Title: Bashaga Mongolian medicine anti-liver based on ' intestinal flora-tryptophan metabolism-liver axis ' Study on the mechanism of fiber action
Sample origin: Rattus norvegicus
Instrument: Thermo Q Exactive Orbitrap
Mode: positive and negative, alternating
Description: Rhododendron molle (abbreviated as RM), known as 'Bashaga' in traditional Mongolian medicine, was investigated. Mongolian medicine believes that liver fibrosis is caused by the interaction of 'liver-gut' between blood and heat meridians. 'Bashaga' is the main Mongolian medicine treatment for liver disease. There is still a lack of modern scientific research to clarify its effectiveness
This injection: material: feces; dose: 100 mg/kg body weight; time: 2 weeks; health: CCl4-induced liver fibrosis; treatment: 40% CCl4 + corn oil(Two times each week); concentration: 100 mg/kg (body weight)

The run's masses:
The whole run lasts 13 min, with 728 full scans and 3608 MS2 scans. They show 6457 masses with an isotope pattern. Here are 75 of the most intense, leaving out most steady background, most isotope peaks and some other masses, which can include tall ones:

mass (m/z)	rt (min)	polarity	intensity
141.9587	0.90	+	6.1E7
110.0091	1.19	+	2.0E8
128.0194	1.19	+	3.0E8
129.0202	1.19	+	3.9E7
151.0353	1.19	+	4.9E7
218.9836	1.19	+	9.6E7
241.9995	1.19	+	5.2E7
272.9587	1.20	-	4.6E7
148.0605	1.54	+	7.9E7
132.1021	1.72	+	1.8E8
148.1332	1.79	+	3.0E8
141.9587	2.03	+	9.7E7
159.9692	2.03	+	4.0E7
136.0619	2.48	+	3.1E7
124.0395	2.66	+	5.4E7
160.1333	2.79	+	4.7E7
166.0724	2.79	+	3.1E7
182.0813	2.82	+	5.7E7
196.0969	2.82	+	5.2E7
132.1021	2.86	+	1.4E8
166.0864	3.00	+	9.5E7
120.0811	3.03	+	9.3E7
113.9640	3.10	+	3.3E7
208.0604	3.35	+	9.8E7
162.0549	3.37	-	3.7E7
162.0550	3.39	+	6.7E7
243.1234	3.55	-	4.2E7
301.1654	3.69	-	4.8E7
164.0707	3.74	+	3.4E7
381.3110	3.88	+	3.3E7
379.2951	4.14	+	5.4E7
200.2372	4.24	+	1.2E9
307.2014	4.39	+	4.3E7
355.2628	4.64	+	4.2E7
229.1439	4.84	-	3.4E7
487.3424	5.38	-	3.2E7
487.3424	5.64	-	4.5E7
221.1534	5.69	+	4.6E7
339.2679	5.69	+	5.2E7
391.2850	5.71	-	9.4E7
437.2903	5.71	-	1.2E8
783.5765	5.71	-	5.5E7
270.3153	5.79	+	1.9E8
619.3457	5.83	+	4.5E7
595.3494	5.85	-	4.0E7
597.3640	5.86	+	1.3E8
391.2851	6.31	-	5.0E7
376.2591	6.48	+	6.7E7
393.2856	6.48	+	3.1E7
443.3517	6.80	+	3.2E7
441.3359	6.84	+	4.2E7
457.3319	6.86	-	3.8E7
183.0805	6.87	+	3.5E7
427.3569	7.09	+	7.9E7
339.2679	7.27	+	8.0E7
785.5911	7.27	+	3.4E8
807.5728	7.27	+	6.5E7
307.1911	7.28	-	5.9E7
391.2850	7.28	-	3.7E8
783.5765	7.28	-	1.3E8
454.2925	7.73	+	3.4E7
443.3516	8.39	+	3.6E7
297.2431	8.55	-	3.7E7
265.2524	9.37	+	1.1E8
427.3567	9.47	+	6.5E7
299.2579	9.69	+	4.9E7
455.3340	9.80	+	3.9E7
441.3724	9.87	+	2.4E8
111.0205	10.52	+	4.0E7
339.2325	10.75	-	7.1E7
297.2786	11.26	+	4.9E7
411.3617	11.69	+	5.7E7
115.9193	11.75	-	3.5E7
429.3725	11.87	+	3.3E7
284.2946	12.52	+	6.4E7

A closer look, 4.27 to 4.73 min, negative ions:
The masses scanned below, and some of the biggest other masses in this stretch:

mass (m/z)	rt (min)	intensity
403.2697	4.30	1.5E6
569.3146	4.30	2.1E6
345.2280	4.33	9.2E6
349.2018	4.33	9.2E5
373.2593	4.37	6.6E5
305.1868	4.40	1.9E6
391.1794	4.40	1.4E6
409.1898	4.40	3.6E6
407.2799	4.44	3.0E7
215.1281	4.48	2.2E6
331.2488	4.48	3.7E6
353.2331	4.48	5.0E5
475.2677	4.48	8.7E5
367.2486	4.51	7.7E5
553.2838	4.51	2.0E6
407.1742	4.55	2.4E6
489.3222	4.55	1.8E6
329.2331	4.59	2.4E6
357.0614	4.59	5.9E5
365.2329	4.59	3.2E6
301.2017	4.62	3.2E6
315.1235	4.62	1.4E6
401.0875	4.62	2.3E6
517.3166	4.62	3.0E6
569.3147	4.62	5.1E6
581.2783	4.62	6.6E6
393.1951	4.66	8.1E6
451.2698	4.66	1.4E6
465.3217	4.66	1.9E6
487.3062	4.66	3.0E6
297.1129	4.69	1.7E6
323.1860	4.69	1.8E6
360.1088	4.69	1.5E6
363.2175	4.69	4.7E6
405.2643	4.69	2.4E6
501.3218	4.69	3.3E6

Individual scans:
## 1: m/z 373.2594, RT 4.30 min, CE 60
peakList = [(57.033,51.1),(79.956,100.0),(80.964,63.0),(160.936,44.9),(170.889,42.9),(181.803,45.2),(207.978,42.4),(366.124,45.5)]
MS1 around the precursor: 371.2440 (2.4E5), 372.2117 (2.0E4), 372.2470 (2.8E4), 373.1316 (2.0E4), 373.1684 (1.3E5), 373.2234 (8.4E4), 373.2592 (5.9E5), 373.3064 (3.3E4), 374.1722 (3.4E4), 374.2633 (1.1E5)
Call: Best ion formula, uncertain: C20H37O6-. This scan alone may not settle the call. Much of the strong signal is not assigned to this ion.

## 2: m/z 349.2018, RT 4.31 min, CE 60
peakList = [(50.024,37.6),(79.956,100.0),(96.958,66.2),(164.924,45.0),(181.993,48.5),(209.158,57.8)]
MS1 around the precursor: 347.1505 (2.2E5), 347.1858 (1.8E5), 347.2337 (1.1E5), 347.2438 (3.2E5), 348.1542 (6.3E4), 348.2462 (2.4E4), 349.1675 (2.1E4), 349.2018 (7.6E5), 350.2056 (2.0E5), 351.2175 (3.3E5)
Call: Best ion formula, uncertain: C20H29O5-. Much of the strong signal is not assigned to this ion.

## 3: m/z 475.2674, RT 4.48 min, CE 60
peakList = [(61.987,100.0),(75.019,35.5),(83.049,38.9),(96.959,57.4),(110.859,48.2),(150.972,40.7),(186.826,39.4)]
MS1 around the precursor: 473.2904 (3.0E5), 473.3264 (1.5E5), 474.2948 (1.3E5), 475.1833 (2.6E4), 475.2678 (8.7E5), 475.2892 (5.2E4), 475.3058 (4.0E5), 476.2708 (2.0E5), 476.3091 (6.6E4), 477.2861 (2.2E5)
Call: Ion formula C25H40NaO7-; adduct and structure open. Another ion of the same compound would help confirm this. Much of the strong signal is not assigned to this ion.

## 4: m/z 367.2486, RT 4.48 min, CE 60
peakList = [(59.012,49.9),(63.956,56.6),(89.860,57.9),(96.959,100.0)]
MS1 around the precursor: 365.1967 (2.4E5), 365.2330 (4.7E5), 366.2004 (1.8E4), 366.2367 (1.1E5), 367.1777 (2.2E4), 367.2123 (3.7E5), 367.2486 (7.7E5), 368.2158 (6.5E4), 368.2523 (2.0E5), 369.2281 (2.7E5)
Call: Best ion formula, uncertain: C21H35O5-. Much of the strong signal is not assigned to this ion.

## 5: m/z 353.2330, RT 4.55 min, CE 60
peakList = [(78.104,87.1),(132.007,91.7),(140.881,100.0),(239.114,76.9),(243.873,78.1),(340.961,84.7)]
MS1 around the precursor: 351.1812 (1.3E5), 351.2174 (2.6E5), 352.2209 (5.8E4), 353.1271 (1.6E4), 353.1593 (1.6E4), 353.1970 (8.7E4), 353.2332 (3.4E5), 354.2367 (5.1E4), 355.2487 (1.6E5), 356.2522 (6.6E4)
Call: Best ion formula, uncertain: C20H33O5-. Much of the strong signal is not assigned to this ion.

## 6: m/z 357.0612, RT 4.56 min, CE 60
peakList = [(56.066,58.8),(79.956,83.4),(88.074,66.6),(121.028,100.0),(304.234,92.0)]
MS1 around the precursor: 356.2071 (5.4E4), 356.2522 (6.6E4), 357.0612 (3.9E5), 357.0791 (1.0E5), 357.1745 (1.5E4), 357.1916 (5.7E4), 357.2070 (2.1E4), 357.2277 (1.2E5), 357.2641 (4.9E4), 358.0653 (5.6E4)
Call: Best ion formula, uncertain: C18H13O8-. This scan alone may not settle the call. Much of the strong signal is not assigned to this ion.

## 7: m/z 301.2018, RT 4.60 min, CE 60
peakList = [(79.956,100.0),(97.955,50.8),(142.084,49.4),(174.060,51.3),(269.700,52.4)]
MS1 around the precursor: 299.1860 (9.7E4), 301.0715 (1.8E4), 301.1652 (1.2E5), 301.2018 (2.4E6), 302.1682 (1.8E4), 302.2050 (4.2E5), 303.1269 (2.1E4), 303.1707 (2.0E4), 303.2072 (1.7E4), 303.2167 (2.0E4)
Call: Best ion formula, uncertain: C16H29O5-. Much of the strong signal is not assigned to this ion.

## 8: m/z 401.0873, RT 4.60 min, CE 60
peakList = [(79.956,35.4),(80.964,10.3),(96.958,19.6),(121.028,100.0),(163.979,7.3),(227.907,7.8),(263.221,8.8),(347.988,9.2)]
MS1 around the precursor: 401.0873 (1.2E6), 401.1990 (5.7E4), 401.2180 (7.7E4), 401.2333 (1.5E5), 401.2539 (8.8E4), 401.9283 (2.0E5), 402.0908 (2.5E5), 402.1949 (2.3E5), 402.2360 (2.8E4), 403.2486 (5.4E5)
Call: Best ion formula, uncertain: C20H17O9-. This scan alone may not settle the call.

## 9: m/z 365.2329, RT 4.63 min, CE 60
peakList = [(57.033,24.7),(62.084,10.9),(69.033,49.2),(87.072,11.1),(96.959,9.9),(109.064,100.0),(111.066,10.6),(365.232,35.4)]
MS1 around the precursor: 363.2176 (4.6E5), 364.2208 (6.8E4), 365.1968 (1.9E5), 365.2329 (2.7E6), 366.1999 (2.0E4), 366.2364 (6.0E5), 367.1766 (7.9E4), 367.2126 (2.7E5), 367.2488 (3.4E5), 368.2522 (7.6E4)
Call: Best ion formula, uncertain: C21H33O5-. This scan alone may not settle the call. Much of the strong signal is not assigned to this ion.

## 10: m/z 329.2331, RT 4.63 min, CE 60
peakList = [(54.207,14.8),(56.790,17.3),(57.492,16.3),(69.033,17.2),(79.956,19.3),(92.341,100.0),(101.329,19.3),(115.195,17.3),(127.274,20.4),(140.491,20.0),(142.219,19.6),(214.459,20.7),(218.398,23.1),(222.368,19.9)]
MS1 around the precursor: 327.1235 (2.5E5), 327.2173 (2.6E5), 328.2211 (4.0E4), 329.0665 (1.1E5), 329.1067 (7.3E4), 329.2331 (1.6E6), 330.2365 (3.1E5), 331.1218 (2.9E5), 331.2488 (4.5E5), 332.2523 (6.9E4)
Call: Best ion formula, uncertain: C18H33O5-. This scan alone may not settle the call. Much of the strong signal is not assigned to this ion.

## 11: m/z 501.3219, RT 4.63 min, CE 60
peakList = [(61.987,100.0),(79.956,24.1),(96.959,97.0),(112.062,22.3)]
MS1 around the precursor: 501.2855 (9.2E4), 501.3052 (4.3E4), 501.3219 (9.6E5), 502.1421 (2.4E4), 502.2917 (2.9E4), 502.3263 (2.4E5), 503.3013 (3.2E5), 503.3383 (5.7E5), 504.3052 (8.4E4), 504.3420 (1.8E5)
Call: Best ion formula, uncertain: C30H45O6-. This scan alone may not settle the call. Much of the strong signal is not assigned to this ion.

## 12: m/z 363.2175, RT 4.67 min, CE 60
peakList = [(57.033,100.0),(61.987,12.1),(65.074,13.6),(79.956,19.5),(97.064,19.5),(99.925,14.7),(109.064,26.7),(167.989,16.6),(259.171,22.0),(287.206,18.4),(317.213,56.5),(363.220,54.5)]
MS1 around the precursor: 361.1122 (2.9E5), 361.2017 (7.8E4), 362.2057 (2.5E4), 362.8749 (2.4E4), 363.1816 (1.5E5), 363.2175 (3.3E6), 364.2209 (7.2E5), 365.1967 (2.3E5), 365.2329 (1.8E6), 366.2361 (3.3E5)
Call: Best ion formula, uncertain: C21H31O5-. Much of the strong signal is not assigned to this ion.

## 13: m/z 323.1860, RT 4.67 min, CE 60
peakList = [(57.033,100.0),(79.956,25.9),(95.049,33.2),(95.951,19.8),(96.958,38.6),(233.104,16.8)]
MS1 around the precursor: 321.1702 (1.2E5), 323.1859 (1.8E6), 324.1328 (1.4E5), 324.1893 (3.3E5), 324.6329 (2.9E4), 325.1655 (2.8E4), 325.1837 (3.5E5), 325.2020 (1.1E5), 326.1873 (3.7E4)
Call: Best ion formula, uncertain: C18H27O5-. This scan alone may not settle the call. Much of the strong signal is not assigned to this ion.

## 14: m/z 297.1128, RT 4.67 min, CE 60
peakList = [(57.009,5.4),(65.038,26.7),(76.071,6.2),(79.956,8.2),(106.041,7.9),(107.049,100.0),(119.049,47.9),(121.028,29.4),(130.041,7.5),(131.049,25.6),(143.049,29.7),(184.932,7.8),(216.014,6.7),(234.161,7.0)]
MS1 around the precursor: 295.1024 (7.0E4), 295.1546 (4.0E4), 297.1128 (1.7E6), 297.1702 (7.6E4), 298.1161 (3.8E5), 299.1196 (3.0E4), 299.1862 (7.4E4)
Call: [M-H]- of C18H18O4; best candidate, uncertain: Enterolactone, O=C1OCC(Cc2cccc(O)c2)C1Cc1cccc(O)c1.

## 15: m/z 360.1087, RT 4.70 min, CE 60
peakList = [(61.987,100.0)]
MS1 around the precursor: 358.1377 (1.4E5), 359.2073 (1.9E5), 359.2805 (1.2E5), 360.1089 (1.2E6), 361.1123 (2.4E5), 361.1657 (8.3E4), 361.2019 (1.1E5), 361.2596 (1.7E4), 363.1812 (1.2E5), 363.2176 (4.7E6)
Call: Elutes with scan 14, and the two masses fit one molecule, C18H18O4, as [M-H]- there and [M+NO3]- here. So this ion is probably C18H18NO7-.

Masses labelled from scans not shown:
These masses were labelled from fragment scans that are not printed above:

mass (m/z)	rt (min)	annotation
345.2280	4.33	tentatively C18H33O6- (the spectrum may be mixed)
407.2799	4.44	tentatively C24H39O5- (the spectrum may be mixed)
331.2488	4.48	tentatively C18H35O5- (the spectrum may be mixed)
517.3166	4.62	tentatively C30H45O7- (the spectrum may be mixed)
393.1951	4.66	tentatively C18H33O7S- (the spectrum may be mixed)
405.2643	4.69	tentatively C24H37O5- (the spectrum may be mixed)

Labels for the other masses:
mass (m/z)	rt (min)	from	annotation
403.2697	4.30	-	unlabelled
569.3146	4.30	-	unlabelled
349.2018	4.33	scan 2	tentatively C20H29O5- (the spectrum may be mixed)
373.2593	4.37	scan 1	tentatively C20H37O6- (the spectrum may be mixed)
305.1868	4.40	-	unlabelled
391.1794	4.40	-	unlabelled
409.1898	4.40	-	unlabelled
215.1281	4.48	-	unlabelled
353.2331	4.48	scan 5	tentatively C20H33O5- (the spectrum may be mixed)
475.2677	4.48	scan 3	probably C25H40NaO7- (the spectrum may be mixed)
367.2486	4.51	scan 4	tentatively C21H35O5- (the spectrum may be mixed)
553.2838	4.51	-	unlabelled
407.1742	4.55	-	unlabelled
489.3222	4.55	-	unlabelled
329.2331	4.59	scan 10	tentatively C18H33O5- (the spectrum may be mixed)
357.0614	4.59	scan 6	tentatively C18H13O8- (the spectrum may be mixed)
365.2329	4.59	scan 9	tentatively C21H33O5- (the spectrum may be mixed)
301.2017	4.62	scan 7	tentatively C16H29O5- (the spectrum may be mixed)
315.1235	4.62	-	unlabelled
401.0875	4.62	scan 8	tentatively C20H17O9-
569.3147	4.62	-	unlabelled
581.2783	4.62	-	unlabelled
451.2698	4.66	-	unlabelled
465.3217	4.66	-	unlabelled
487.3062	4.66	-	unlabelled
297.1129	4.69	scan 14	tentatively Enterolactone, C18H18O4 [M-H]-
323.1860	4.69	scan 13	tentatively C18H27O5- (the spectrum may be mixed)
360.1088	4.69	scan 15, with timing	probably [M+NO3]- of the molecule that gives 297.1129 (tentatively Enterolactone)
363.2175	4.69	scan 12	tentatively C21H31O5- (the spectrum may be mixed)
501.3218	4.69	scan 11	tentatively C30H45O6- (the spectrum may be mixed)

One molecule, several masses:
- At 4.69 min, 2 masses probably come from one molecule, tentatively Enterolactone (C18H18O4): 297.1129 [M-H]- and 360.1088 [M+NO3]-.